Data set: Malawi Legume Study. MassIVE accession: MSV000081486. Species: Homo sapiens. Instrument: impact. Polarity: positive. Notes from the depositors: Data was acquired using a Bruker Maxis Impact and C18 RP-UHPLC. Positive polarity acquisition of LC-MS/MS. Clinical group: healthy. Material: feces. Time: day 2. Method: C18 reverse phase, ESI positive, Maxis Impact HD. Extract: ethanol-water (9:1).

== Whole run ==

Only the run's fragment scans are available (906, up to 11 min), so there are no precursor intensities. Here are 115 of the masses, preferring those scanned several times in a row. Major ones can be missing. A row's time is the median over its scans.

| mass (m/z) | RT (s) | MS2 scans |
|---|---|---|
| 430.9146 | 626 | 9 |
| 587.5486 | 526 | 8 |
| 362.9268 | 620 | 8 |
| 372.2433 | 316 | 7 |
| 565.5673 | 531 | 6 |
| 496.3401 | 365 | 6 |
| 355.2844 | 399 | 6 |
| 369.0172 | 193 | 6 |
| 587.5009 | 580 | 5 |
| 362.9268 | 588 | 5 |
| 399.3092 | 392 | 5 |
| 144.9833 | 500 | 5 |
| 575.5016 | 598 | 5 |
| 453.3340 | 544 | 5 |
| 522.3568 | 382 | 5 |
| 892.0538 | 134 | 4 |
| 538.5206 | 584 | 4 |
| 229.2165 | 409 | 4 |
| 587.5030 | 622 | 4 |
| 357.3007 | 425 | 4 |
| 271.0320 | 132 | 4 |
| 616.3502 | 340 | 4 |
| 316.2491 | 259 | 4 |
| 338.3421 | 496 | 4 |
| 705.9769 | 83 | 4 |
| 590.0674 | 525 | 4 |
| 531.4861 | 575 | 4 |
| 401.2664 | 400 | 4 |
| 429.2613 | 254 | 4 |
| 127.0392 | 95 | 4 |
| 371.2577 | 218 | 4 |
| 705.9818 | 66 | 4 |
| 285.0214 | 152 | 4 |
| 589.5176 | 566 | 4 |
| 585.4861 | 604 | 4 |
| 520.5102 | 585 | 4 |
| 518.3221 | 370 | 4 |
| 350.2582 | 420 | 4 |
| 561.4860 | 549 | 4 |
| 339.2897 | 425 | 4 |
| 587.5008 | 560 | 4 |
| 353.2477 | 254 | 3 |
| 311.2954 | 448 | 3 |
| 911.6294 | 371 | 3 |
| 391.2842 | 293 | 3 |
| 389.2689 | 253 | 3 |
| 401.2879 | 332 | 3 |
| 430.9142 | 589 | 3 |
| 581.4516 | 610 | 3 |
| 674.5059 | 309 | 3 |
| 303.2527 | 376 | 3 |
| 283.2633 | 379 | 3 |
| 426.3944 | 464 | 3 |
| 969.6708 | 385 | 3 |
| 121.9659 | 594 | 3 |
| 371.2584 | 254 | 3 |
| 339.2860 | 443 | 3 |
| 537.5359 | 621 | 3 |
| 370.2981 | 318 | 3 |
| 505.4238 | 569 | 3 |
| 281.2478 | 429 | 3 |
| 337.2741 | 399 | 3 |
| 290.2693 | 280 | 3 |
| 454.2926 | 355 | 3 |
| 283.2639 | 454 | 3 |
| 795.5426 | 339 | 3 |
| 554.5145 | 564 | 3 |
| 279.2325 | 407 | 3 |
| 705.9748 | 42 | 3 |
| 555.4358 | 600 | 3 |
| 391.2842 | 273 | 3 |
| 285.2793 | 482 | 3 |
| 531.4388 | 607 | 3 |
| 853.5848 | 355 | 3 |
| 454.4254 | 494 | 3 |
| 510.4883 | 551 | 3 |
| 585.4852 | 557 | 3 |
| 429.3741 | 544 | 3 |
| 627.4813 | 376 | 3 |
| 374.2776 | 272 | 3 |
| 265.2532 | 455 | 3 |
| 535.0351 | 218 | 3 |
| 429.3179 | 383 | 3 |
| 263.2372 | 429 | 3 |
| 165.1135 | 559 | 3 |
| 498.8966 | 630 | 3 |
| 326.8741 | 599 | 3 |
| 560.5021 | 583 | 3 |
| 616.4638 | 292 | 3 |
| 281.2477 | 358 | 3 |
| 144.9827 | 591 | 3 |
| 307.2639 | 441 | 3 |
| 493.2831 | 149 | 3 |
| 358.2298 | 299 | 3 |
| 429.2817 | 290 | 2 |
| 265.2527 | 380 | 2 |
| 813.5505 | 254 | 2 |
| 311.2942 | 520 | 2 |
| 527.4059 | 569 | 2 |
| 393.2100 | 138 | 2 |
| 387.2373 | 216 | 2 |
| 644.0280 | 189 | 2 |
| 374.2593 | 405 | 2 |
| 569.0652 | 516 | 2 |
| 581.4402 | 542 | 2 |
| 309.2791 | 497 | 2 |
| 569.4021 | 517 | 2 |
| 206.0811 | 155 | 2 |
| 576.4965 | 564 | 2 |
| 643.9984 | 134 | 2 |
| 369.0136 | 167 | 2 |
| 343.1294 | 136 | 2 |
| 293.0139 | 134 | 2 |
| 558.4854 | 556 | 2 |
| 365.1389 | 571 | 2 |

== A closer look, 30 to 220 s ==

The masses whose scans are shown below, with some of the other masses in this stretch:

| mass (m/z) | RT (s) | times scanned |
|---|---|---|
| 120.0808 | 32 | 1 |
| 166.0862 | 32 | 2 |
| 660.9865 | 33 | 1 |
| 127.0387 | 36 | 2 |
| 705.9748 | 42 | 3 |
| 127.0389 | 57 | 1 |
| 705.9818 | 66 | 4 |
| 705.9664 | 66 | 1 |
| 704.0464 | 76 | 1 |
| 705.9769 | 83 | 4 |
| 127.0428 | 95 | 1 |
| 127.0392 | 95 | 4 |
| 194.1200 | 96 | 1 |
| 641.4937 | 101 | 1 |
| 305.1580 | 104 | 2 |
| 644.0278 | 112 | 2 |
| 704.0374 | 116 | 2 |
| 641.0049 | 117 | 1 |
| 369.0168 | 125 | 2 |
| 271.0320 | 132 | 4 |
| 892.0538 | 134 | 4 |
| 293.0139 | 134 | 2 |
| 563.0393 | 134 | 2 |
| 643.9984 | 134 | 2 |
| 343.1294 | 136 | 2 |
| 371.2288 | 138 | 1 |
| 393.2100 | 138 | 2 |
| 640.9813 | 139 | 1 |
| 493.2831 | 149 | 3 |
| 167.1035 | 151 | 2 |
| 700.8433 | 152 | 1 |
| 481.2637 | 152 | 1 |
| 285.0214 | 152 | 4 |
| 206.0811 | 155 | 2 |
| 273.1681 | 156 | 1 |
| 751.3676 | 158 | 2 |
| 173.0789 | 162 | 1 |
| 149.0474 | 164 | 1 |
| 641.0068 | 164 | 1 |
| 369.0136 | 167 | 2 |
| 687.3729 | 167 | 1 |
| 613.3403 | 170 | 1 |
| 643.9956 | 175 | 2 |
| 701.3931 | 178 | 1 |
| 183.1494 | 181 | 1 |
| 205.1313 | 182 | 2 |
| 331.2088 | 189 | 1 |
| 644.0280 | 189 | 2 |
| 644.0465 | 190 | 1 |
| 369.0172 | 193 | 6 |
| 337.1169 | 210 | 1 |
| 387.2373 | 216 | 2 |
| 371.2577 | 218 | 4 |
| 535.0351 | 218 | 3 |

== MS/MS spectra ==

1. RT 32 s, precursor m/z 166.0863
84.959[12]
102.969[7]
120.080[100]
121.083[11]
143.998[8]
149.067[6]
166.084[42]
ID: Likely Phenylalanine, NC(Cc1ccccc1)C(=O)O (C9H11NO2, [M+H]+). This scan alone may not settle the call.
Ranked candidates for C9H11NO2 [M+H]+: Phenylalanine, NC(Cc1ccccc1)C(=O)O, p=0.86; none of these, p=0.14
Peak formulas, by exact mass: 166.084 C9H12NO2+ (precursor); 120.080 C8H10N+ phenylalanine immonium

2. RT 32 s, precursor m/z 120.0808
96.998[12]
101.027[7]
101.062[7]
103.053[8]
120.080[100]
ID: Tentative composition C8H10N+.

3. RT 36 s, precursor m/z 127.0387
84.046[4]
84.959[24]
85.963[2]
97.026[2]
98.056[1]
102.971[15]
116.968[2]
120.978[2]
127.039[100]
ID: Tentative composition C6H7O3+. This scan alone may not settle the call.

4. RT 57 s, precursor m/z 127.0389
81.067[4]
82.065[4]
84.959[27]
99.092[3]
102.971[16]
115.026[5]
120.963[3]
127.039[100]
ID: Reads as inorganic or metal-containing ion.

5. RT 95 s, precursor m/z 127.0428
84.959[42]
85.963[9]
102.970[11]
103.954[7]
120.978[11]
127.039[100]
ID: Reads as inorganic or metal-containing ion.

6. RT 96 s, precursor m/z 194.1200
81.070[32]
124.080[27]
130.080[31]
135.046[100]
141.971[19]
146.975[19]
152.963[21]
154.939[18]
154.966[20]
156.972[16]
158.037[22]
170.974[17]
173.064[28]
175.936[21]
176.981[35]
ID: Neutral losses: C3H9N to 135.046. Formula: undetermined. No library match.

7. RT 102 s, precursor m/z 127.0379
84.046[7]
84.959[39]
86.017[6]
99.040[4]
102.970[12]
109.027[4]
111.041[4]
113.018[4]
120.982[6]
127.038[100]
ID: Reads as inorganic or metal-containing ion.

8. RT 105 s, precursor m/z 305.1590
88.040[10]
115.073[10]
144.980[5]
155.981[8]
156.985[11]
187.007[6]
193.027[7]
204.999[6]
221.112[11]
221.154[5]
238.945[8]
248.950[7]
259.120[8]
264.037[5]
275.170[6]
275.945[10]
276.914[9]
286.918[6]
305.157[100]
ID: Tentative composition C12H26NaO7+. Another ion of the same compound would help confirm this.

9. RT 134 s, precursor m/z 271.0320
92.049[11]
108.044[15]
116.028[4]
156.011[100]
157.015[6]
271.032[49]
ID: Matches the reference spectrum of sulfamethizole. Formula C9H10N4O2S2, ion [M+H]+, structure Cc1nnc(NS(=O)(=O)c2ccc(N)cc2)s1.
Peak formulas, by exact mass: 271.032 C9H11N4O2S2+ (precursor); 156.011 C6H6NO2S+ (C3H5N3S lost); 116.028 C3H6N3S+ (C6H5NO2S lost); 108.044 C6H6NO+ (C3H5N3OS2 lost); 92.049 C6H6N+ (C3H5N3O2S2 lost)

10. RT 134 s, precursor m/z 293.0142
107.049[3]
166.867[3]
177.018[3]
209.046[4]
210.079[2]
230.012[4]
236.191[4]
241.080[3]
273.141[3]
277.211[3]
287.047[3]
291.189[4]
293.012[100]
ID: Comes out with scan 9, and the two masses fit one molecule, C9H10N4O2S2, as [M+H]+ there and [M+Na]+ here. That would make the ion C9H10N4NaO2S2+.

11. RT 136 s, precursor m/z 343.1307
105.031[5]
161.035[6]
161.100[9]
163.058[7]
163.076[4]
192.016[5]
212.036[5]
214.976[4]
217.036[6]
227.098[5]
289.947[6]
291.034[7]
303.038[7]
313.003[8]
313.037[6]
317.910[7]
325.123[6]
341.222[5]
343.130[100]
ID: Tentative composition C18H19N2O5+. This scan alone may not settle the call.

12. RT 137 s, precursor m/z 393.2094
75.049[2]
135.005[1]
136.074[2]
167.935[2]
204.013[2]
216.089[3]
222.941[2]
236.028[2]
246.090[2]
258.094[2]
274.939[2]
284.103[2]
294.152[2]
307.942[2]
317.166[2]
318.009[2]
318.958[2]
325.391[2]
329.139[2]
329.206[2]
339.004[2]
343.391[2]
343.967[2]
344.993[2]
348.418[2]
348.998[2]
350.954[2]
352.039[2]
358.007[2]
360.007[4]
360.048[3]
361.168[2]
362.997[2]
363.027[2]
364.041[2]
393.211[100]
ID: Composition C16H34NaO9+; not identified further. Another ion of the same compound would help confirm this.

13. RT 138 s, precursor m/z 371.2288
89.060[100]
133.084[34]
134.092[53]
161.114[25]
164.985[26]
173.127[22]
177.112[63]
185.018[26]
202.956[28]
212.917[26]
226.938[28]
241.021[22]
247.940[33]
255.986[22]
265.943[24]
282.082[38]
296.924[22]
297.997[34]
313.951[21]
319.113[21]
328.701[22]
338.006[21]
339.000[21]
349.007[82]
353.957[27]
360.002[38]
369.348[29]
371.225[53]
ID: Composition C16H35O9+; not identified further. This scan alone may not settle the call. Some main peaks are unassigned, so the spectrum may be mixed.

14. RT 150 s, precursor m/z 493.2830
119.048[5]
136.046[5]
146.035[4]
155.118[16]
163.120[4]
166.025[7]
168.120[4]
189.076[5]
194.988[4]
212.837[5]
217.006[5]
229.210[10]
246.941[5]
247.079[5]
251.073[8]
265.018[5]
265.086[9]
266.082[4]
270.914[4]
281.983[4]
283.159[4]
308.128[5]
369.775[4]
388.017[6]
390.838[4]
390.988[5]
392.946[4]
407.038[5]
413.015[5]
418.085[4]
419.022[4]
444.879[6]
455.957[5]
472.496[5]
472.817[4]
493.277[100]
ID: Tentative composition C28H37N4O4+. This scan alone may not settle the call.

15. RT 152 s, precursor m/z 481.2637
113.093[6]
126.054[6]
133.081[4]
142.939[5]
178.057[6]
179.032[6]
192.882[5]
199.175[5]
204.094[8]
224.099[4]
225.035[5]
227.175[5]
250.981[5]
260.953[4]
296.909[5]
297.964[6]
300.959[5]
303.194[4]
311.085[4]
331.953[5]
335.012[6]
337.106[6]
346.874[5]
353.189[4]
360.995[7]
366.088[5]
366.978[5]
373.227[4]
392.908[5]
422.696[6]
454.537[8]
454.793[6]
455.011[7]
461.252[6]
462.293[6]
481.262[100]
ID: Tentative composition C20H42NaO11+. Another ion of the same compound would help confirm this.

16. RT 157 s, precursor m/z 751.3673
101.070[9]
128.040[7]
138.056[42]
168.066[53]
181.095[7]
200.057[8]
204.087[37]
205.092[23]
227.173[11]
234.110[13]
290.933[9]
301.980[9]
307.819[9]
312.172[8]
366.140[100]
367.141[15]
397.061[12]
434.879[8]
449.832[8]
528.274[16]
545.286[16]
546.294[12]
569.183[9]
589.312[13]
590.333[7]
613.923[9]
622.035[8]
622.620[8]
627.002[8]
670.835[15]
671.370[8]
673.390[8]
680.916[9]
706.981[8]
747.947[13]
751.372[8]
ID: Neutral losses: C6H10O5 to 589.312. By mass alone: 138.056 C7H8NO2+, 101.070 C4H9N2O+. Formula: undetermined. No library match.

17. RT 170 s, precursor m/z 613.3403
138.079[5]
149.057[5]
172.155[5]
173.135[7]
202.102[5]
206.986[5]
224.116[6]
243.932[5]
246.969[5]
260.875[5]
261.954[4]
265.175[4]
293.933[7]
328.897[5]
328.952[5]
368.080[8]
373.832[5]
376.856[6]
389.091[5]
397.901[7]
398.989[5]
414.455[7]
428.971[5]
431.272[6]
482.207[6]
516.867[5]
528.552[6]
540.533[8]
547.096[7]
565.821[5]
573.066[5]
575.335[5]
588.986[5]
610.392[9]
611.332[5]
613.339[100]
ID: Tentative composition C26H54NaO14+. Another ion of the same compound would help confirm this.

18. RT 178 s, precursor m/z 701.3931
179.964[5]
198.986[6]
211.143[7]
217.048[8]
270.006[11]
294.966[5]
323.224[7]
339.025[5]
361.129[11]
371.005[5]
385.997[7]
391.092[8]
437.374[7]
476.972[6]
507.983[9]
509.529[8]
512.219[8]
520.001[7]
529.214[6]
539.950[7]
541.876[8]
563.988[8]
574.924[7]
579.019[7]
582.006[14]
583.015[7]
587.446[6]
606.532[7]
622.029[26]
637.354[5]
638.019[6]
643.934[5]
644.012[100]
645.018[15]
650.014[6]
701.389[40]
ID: Tentative composition C30H62NaO16+. Another ion of the same compound would help confirm this. Some main peaks are unassigned, so the spectrum may be mixed.

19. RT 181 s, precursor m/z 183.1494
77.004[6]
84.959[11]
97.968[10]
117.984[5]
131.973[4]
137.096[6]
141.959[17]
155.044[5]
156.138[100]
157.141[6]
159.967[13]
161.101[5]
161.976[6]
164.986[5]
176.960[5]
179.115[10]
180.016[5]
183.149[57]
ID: Likely formula C10H18N2O ([M+H]+, ion C10H19N2O+). This scan alone may not settle the call.
Peak formulas, by exact mass: 183.149 C10H19N2O+ (precursor); 156.138 C9H18NO+ (HCN lost); 137.096 C9H13O+ (CH6N2 lost)

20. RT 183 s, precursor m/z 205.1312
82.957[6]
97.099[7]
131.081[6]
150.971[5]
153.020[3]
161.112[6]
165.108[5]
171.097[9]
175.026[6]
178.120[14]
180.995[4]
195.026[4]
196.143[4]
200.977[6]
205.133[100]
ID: Appears at about the same time as scan 19, and the two masses fit one molecule, C10H18N2O, as [M+H]+ there and [M+Na]+ here. That would make the ion C10H18N2NaO+.

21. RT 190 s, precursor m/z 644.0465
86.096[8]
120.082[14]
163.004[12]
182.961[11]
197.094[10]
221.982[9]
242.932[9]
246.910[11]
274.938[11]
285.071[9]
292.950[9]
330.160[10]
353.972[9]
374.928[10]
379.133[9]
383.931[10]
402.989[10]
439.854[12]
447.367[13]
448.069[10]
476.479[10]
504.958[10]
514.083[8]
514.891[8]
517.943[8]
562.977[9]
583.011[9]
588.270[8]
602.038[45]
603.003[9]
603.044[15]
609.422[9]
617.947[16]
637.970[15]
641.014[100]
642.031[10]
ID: Neutral losses: C2H2O to 602.038. By mass alone: 86.096 C5H12N+. Formula: undetermined. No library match.

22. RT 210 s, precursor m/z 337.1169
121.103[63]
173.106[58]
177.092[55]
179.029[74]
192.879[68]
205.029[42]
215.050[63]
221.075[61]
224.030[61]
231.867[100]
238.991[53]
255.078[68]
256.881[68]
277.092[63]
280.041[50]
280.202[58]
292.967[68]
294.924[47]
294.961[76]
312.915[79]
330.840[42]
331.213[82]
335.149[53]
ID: Composition C17H18N2NaO4+; not identified further. Another ion of the same compound would help confirm this.

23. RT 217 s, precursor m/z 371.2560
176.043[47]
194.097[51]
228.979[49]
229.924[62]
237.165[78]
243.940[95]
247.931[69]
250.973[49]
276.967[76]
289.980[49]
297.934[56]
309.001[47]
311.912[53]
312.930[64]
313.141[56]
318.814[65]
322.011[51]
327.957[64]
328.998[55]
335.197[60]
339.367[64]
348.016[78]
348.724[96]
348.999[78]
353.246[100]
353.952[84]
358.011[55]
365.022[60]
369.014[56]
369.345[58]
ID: Tentative composition C24H35O3+. This scan alone may not settle the call. Some main peaks are unassigned, so the spectrum may be mixed.

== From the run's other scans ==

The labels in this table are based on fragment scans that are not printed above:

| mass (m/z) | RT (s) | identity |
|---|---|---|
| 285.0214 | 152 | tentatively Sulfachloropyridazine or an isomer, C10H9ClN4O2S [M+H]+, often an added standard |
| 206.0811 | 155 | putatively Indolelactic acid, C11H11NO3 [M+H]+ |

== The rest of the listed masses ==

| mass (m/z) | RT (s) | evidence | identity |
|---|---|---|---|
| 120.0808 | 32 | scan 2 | tentatively C8H10N+ |
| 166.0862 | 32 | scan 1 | likely Phenylalanine, C9H11NO2 [M+H]+ |
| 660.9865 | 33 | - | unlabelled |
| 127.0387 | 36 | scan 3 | tentatively C6H7O3+ |
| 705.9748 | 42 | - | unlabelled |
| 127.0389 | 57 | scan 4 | probably an inorganic or metal-containing ion |
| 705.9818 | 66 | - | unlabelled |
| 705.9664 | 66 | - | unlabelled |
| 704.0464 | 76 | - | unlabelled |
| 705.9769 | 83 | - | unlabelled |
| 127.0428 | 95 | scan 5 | probably an inorganic or metal-containing ion |
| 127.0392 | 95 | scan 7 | probably an inorganic or metal-containing ion |
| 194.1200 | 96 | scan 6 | unlabelled |
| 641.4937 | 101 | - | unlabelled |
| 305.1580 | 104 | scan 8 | tentatively C12H26NaO7+ |
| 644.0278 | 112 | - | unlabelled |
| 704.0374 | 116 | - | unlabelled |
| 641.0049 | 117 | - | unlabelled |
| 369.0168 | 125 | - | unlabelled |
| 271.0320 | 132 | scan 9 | putatively sulfamethizole, C9H10N4O2S2 [M+H]+, often an added standard |
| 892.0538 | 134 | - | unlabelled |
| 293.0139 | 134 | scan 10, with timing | probably [M+Na]+ of the molecule that gives 271.0320 (putatively sulfamethizole), often an added standard |
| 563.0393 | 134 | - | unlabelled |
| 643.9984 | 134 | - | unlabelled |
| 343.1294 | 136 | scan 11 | tentatively C18H19N2O5+ |
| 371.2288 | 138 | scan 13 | probably C16H35O9+ (the spectrum may be mixed) |
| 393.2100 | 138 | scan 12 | probably C16H34NaO9+ |
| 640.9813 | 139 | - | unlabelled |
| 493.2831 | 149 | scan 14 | tentatively C28H37N4O4+ |
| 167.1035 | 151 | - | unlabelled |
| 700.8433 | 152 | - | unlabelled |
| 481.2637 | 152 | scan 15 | tentatively C20H42NaO11+ |
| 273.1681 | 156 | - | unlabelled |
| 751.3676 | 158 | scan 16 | unlabelled |
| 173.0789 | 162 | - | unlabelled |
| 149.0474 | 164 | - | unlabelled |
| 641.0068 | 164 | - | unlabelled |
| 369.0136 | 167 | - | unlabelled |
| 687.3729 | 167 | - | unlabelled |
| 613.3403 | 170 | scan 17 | tentatively C26H54NaO14+ |
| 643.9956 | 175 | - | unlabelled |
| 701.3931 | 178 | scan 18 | tentatively C30H62NaO16+ (the spectrum may be mixed) |
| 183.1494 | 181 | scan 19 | probably C10H18N2O [M+H]+ |
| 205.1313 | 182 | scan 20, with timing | probably [M+Na]+ of the molecule that gives 183.1494 (C10H18N2O) |
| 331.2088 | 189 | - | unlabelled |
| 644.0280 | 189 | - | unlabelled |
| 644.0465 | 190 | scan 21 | unlabelled |
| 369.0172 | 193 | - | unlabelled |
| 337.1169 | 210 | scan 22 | probably C17H18N2NaO4+ |
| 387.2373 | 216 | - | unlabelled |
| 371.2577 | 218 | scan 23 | tentatively C24H35O3+ (the spectrum may be mixed) |
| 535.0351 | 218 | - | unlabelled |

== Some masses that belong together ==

- At 132 s, 2 masses probably come from one molecule, putatively sulfamethizole (C9H10N4O2S2), often an added standard: 271.0320 [M+H]+ and 293.0139 [M+Na]+.
- At 181 s, 2 masses probably come from one molecule, C10H18N2O: 183.1494 [M+H]+ and 205.1313 [M+Na]+.